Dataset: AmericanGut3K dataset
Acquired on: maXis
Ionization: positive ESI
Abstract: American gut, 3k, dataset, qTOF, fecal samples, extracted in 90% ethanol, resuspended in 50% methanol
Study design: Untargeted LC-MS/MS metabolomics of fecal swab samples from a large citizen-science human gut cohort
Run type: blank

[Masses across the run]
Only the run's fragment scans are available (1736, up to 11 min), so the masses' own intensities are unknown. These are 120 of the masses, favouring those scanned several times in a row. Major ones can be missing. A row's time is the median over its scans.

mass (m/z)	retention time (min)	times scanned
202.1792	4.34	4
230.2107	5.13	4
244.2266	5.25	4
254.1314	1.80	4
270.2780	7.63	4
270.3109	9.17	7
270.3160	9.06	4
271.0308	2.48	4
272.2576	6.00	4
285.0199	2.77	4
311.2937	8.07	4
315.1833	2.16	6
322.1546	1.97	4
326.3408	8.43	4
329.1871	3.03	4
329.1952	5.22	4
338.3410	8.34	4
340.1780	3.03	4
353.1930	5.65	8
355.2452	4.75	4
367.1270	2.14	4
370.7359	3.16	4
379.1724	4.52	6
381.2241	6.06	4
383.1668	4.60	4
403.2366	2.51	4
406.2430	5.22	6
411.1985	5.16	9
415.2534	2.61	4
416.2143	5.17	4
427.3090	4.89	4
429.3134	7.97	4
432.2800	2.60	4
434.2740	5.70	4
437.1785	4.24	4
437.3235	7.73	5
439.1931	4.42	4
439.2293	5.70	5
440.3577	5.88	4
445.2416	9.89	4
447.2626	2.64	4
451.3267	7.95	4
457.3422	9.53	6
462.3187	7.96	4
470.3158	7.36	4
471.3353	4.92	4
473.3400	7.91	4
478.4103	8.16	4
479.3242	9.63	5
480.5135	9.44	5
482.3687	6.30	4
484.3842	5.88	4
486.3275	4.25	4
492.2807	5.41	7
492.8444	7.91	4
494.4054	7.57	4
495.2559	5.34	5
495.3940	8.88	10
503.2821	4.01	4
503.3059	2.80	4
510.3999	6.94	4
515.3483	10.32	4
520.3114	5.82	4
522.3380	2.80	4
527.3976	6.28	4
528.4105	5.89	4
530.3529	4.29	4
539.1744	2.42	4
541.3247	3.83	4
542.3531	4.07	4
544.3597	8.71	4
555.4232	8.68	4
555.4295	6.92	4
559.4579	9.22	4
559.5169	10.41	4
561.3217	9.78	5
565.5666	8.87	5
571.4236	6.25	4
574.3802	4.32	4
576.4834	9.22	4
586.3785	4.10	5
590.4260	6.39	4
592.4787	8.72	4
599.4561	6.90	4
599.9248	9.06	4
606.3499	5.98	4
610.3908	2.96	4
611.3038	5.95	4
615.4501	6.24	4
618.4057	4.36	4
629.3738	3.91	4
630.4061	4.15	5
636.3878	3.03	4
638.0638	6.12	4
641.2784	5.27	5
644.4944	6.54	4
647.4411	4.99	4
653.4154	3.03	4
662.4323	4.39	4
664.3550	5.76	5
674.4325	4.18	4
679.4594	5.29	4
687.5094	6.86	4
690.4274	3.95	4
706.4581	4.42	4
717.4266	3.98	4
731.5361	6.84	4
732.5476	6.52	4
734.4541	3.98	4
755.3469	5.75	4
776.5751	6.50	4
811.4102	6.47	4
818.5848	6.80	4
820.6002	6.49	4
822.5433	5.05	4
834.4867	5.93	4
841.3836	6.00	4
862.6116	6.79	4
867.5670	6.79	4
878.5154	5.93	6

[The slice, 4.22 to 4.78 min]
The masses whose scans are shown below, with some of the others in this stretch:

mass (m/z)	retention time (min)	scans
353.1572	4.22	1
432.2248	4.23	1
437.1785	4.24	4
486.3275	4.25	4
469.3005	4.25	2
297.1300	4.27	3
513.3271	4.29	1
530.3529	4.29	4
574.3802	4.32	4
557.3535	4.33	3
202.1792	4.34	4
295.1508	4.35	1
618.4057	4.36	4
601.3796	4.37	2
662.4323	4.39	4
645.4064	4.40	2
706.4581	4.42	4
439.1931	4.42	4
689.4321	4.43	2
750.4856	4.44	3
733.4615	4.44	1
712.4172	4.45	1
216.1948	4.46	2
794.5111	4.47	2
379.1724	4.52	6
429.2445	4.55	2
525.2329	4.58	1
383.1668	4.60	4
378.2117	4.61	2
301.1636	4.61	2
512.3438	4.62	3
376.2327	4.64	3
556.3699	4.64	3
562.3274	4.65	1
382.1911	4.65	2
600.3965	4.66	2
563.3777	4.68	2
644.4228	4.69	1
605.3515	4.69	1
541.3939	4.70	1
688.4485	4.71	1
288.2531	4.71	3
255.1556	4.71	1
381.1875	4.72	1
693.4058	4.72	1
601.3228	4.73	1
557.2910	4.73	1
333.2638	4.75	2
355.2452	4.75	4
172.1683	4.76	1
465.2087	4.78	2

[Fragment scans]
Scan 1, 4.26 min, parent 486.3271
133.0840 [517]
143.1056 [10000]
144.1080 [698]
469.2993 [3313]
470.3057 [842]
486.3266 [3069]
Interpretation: Likely formula C22H44O10 ([M+NH4]+, ion C22H48NO10+).
Structure candidates for C22H44O10 [M+NH4]+, most likely first: CCCCCC(=O)OCCOCCOCCOCCOCCOCCOCCOCCO 0.45 | something else 0.55
Fragment ions: 143.1056 C8H15O2+ | 469.2993 C22H45O10+ | 486.3266 precursor

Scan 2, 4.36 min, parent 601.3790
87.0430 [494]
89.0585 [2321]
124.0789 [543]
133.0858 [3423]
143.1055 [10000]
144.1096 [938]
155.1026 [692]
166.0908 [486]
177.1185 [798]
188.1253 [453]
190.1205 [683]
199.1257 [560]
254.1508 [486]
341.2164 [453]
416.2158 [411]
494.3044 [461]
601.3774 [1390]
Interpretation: Best ion formula, uncertain: C28H57O13+.
Fragment ions: 87.0430 C4H7O2+ | 89.0585 C4H9O2+ | 143.1055 C8H15O2+ | 341.2164 C15H33O8+ | 601.3774 precursor

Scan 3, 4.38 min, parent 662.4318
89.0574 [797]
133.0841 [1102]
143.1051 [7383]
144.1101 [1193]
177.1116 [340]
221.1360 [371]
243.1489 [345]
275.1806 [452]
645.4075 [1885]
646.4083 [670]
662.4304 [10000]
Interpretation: Ion formula C30H64NO14+; adduct and structure open. A better scan would help confirm this.

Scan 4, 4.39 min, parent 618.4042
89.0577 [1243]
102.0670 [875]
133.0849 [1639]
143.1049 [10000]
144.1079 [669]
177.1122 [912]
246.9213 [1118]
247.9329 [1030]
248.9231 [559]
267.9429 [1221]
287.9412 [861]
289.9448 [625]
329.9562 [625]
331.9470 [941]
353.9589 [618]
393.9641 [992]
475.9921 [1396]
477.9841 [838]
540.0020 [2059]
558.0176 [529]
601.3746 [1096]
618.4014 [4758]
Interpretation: Best ion formula, uncertain: C28H60NO13+. Much of the strong signal is not assigned to this ion.

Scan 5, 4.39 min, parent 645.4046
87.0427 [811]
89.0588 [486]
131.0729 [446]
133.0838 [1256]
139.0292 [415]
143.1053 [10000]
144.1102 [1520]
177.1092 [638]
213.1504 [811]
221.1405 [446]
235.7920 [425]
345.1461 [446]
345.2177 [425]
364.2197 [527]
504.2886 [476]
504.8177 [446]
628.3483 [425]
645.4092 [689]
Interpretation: Ion formula C30H61O14+; adduct and structure open.
Fragment ions: 89.0588 C4H9O2+ | 143.1053 C8H15O2+ | 645.4092 precursor

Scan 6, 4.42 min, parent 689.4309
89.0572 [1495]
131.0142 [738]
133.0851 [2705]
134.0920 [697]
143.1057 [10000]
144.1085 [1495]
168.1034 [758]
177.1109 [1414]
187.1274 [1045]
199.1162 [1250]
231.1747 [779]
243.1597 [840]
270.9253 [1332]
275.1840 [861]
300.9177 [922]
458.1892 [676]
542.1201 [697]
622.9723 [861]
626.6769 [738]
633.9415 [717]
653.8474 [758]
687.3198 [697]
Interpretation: Best ion formula, uncertain: C32H65O15+. Another ion of the same compound would help confirm this.
Fragment ions: 143.1057 C8H15O2+ | 231.1747 C16H23O+ | 243.1597 C13H23O4+ | 275.1840 C14H27O5+

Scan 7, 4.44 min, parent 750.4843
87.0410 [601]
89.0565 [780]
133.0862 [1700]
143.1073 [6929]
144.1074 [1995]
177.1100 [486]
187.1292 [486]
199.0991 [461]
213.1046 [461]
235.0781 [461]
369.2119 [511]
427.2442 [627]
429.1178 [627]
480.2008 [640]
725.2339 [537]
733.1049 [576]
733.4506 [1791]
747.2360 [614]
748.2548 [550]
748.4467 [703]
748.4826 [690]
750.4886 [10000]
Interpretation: Likely formula C34H68O16 ([M+NH4]+, ion C34H72NO16+). A better scan would help confirm this.
Structure candidates for C34H68O16 [M+NH4]+, most likely first: CCCCCC(=O)OCCOCCOCCOCCOCCOCCOCCOCCOCCOCCOCCOCCOCCOCCO (in silico) 0.16 | something else 0.84
Fragment ions: 143.1073 C8H15O2+ | 369.2119 C16H33O9+ | 750.4886 precursor

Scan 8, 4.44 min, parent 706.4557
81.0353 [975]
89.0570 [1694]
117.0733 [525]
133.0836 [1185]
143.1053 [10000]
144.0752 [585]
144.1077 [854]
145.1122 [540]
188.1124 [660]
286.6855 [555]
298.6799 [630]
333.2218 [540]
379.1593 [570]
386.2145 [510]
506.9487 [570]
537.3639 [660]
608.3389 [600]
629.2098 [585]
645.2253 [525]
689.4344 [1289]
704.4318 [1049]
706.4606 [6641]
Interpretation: Best ion formula, uncertain: C32H68NO15+. A better scan would help confirm this.
Fragment ions: 143.1053 C8H15O2+ | 333.2218 C24H29O+ | 379.1593 C16H27O10+ | 689.4344 C32H65O15+ | 706.4606 precursor

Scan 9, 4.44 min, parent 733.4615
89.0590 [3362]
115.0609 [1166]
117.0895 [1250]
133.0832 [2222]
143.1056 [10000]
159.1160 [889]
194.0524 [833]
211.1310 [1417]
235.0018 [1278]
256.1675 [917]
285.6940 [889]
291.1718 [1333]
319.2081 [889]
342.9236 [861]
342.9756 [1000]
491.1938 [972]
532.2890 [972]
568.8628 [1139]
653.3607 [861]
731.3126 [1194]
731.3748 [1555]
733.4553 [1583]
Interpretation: Comes out with scan 7, and the two masses fit one molecule, C34H68O16, as [M+NH4]+ there and [M+H]+ here. Going by this scan only: Low-mass fragments fit 159.1160 C12H15+, 89.0590 C4H9O2+. Commonly read as 89.0590 (polyethylene glycol unit), though other structures fit.

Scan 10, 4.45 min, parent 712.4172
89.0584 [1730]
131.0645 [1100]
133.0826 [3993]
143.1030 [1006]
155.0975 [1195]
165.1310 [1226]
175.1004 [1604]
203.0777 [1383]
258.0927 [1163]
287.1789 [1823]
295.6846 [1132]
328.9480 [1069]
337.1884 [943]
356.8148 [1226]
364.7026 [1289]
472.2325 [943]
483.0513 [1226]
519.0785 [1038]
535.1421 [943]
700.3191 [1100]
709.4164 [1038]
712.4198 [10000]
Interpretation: Unassigned.

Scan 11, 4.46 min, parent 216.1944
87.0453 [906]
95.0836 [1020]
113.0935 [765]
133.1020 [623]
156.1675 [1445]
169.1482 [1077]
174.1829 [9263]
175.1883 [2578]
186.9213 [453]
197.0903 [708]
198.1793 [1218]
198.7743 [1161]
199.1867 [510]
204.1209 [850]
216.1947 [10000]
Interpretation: Ion formula C12H26NO2+; adduct and structure open. A better scan would help confirm this. Much of the strong signal is not assigned to this ion.

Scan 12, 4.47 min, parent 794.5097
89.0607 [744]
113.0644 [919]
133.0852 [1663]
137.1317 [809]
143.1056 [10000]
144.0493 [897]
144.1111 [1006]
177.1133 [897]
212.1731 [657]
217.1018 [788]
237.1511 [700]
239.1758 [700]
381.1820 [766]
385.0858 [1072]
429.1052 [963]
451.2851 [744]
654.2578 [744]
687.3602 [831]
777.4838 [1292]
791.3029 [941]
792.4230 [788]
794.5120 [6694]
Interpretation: Precursor loses NH3 to 777.4838. Low-mass fragments fit 137.1317 C10H17+.

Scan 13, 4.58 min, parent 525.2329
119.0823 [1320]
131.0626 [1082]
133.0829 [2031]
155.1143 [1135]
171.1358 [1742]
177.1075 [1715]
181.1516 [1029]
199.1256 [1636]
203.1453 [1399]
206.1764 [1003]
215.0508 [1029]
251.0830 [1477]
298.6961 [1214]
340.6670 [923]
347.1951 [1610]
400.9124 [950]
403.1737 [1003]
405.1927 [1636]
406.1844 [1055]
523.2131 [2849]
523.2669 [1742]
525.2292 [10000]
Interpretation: Best ion formula, uncertain: C24H38NaO11+. A better scan would help confirm this.

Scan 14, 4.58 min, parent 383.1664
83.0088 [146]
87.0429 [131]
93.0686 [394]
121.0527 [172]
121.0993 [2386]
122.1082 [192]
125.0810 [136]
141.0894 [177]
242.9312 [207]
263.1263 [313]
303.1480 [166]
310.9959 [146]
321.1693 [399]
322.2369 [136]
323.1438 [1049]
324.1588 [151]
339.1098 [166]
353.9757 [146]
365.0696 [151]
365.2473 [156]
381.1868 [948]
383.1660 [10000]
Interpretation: Best ion formula, uncertain: C17H28NaO8+. A better scan would help confirm this.
Fragment ions: 87.0429 C4H7O2+ | 93.0686 C7H9+ | 323.1438 C15H24NaO6+ | 383.1660 precursor

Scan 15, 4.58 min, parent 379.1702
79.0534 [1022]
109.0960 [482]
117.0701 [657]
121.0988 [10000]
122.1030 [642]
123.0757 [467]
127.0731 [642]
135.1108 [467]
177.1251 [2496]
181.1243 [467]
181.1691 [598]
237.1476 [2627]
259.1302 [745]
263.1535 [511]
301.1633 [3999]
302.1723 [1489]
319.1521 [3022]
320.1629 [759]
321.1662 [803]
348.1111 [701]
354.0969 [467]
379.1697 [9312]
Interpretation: Likely formula C18H28O7 ([M+Na]+, ion C18H28NaO7+). Likely class: Carboxylic acids and derivatives.
Fragment ions: 79.0534 C6H7+ | 117.0701 C9H9+ | 127.0731 C5H12NaO2+ | 177.1251 C10H18NaO+ | 237.1476 C14H21O3+ | 259.1302 C14H20NaO3+ | 319.1521 C16H24NaO5+ | 321.1662 C16H26NaO5+ | 379.1697 precursor

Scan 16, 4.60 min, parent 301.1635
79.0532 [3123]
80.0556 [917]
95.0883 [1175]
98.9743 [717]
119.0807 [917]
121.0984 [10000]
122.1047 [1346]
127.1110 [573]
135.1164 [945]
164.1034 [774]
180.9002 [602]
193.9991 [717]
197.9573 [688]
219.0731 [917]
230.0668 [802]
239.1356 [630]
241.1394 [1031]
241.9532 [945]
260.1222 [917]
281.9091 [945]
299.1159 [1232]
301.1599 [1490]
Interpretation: Ion formula C15H25O6+; adduct and structure open. A better scan would help confirm this. Much of the strong signal is not assigned to this ion.

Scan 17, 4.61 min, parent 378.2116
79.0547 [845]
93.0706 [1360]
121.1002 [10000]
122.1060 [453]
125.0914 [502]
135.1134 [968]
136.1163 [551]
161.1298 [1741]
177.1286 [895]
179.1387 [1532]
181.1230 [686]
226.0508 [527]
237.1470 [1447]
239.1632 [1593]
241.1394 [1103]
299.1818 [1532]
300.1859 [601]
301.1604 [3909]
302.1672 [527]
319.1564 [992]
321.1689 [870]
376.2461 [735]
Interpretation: Best ion formula, uncertain: C17H32NO8+. A better scan would help confirm this.
Fragment ions: 79.0547 C6H7+ | 93.0706 C7H9+ | 121.1002 C9H13+ | 181.1230 C11H17O2+ | 237.1470 C14H21O3+ | 239.1632 C14H23O3+

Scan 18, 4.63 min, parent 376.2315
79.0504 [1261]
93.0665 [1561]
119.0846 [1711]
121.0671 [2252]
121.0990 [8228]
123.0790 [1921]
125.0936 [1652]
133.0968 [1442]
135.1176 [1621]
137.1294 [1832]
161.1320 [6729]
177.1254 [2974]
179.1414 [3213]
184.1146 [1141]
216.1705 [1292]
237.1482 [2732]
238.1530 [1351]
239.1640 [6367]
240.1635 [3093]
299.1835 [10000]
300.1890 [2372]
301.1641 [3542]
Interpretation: Ion formula C18H34NO7+; adduct and structure open. A better scan would help confirm this.

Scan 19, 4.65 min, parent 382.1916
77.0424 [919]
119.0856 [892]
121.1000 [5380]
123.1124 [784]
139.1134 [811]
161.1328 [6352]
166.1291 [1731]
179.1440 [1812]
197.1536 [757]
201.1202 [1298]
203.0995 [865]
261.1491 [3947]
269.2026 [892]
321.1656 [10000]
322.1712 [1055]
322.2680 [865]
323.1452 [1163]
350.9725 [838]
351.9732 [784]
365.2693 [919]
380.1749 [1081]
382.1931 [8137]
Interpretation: Low-mass fragments fit 161.1328 C12H17+, 119.0856 C9H11+.

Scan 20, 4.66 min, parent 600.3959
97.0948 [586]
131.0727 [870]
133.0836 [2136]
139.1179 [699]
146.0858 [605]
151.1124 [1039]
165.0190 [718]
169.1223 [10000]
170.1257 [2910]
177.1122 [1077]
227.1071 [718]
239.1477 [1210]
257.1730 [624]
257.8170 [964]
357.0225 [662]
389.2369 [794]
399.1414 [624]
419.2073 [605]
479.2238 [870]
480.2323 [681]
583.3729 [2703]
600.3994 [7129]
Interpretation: Formula only (level 4): C32H55N3O6, [M+Na]+.
Fragment ions: 151.1124 C10H15O+ | 169.1223 C10H17O2+ | 227.1071 C15H15O2+ | 239.1477 C10H23O6+ | 583.3729 C32H52N2NaO6+ | 600.3994 precursor

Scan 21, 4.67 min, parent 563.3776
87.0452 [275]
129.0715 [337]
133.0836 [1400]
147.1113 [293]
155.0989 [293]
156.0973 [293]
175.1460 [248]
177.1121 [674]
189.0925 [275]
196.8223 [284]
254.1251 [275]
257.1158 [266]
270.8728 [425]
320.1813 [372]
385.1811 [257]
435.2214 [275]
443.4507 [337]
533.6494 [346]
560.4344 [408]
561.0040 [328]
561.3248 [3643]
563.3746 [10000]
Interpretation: Ion formula C27H56NaO10+; adduct and structure open. Another ion of the same compound would help confirm this.

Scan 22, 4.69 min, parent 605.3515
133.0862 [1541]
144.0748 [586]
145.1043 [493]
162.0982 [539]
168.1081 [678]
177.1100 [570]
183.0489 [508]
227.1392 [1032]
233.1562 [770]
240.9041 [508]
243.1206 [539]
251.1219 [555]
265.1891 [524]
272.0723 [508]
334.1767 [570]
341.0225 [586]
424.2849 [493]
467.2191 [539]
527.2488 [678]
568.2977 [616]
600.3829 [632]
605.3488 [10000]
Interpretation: Unknown.

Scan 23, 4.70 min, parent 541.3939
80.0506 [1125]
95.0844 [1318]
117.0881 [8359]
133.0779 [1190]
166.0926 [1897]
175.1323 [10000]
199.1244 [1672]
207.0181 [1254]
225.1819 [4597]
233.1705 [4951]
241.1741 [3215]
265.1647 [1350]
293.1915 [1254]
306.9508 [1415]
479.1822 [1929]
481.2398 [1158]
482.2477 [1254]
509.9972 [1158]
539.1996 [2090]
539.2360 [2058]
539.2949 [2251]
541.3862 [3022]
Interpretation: Ion formula C27H57O10+; adduct and structure open. A better scan would help confirm this. Much of the strong signal is not assigned to this ion.

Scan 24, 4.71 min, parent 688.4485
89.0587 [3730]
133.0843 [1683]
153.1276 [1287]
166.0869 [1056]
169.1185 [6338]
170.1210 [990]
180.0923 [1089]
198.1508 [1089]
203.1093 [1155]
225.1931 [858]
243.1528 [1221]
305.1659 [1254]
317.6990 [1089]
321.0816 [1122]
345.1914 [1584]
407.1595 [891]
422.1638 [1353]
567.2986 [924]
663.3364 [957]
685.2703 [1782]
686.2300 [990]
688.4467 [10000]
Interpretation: Low-mass fragments fit 166.0869 C9H12NO2+, 153.1276 C10H17O+, 89.0587 C4H9O2+. Commonly read as 89.0587 (polyethylene glycol unit), though other structures fit.

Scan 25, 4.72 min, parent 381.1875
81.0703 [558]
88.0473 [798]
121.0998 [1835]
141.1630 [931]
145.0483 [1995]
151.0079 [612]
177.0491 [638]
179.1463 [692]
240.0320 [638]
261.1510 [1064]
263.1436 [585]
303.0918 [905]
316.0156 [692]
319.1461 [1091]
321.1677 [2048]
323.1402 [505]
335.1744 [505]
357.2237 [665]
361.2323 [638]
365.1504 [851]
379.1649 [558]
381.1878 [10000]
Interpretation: Ion formula C18H30NaO7+; adduct and structure open. A better scan would help confirm this.

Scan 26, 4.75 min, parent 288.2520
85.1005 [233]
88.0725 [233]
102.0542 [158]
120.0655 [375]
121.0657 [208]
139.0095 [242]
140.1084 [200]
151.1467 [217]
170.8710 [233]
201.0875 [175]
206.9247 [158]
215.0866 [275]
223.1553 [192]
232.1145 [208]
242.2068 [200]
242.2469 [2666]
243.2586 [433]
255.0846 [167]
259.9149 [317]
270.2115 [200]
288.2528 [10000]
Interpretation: Ion formula C16H34NO3+; adduct and structure open.
Fragment ions: 85.1005 C6H13+ | 102.0542 C4H8NO2+ | 120.0655 C4H10NO3+ | 242.2469 C15H32NO+ | 288.2528 precursor

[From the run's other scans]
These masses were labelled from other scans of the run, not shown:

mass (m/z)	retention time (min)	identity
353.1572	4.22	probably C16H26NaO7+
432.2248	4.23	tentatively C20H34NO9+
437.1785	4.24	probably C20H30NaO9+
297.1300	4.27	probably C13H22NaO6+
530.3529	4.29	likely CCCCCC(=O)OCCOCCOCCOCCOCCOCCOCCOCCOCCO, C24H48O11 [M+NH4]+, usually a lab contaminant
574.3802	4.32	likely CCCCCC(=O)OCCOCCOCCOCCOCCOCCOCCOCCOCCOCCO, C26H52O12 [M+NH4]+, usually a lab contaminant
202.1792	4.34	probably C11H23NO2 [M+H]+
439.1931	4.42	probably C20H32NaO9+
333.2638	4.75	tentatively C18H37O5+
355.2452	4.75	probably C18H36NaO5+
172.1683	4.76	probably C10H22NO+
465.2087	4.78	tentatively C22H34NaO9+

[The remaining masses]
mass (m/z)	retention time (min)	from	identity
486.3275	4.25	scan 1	probably C22H44O10 [M+NH4]+, in a PEG-type series, so probably a contaminant
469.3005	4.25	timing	probably [M+H]+ of the molecule that gives 486.3275 (C22H44O10), in a PEG-type series, so probably a contaminant
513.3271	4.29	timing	probably [M+H]+ of the molecule that gives 530.3529 (likely CCCCCC(=O)OCCOCCOCCOCCOCCOCCOCCOCCOCCO), usually a lab contaminant
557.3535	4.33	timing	probably [M+H]+ of the molecule that gives 574.3802 (likely CCCCCC(=O)OCCOCCOCCOCCOCCOCCOCCOCCOCCOCCO), usually a lab contaminant
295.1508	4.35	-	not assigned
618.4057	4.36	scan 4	tentatively C28H60NO13+ (the spectrum may be mixed), in a PEG-type series, so probably a contaminant
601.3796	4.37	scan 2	tentatively C28H57O13+, in a PEG-type series, so probably a contaminant
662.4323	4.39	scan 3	probably C30H64NO14+, in a PEG-type series, so probably a contaminant
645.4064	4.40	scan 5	C30H61O14+, in a PEG-type series, so probably a contaminant
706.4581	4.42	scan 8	tentatively C32H68NO15+, in a PEG-type series, so probably a contaminant
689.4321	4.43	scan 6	tentatively C32H65O15+, in a PEG-type series, so probably a contaminant
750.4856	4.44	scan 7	probably C34H68O16 [M+NH4]+, in a PEG-type series, so probably a contaminant
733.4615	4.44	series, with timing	probably [M+H]+ of the molecule that gives 750.4856 (C34H68O16), in a PEG-type series, so probably a contaminant
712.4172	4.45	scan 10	not assigned
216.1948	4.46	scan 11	probably C12H26NO2+ (the spectrum may be mixed)
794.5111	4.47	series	probably a PEG-type polymer or detergent, one of a series with steps of C2H4O
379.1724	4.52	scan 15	probably C18H28O7 [M+Na]+
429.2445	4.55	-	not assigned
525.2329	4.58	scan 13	tentatively C24H38NaO11+
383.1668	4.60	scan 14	tentatively C17H28NaO8+
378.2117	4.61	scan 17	tentatively C17H32NO8+
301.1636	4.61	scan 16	probably C15H25O6+ (the spectrum may be mixed)
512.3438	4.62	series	probably a PEG-type polymer or detergent, one of a series with steps of C2H4O
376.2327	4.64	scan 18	probably C18H34NO7+
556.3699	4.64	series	probably a PEG-type polymer or detergent, one of a series with steps of C2H4O
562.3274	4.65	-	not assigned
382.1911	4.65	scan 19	not assigned
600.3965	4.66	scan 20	probably C32H55N3O6 [M+Na]+
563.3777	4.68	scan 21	probably C27H56NaO10+
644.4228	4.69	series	probably a PEG-type polymer or detergent, one of a series with steps of C2H4O
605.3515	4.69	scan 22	not assigned
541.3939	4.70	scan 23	probably C27H57O10+ (the spectrum may be mixed)
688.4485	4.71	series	probably a PEG-type polymer or detergent, one of a series with steps of C2H4O
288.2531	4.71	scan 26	C16H34NO3+
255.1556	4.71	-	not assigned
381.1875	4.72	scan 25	probably C18H30NaO7+
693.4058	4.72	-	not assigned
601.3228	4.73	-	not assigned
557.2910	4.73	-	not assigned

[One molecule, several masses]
- At 4.25 min, 2 masses probably come from one molecule, C22H44O10, in a PEG-type series, so probably a contaminant: 486.3275 [M+NH4]+ and 469.3005 [M+H]+.
- At 4.29 min, 2 masses probably come from one molecule, likely CCCCCC(=O)OCCOCCOCCOCCOCCOCCOCCOCCOCCO (C24H48O11), usually a lab contaminant: 530.3529 [M+NH4]+ and 513.3271 [M+H]+.
- At 4.32 min, 2 masses probably come from one molecule, likely CCCCCC(=O)OCCOCCOCCOCCOCCOCCOCCOCCOCCOCCO (C26H52O12), usually a lab contaminant: 574.3802 [M+NH4]+ and 557.3535 [M+H]+.
- At 4.44 min, 2 masses probably come from one molecule, C34H68O16, in a PEG-type series, so probably a contaminant: 750.4856 [M+NH4]+ and 733.4615 [M+H]+.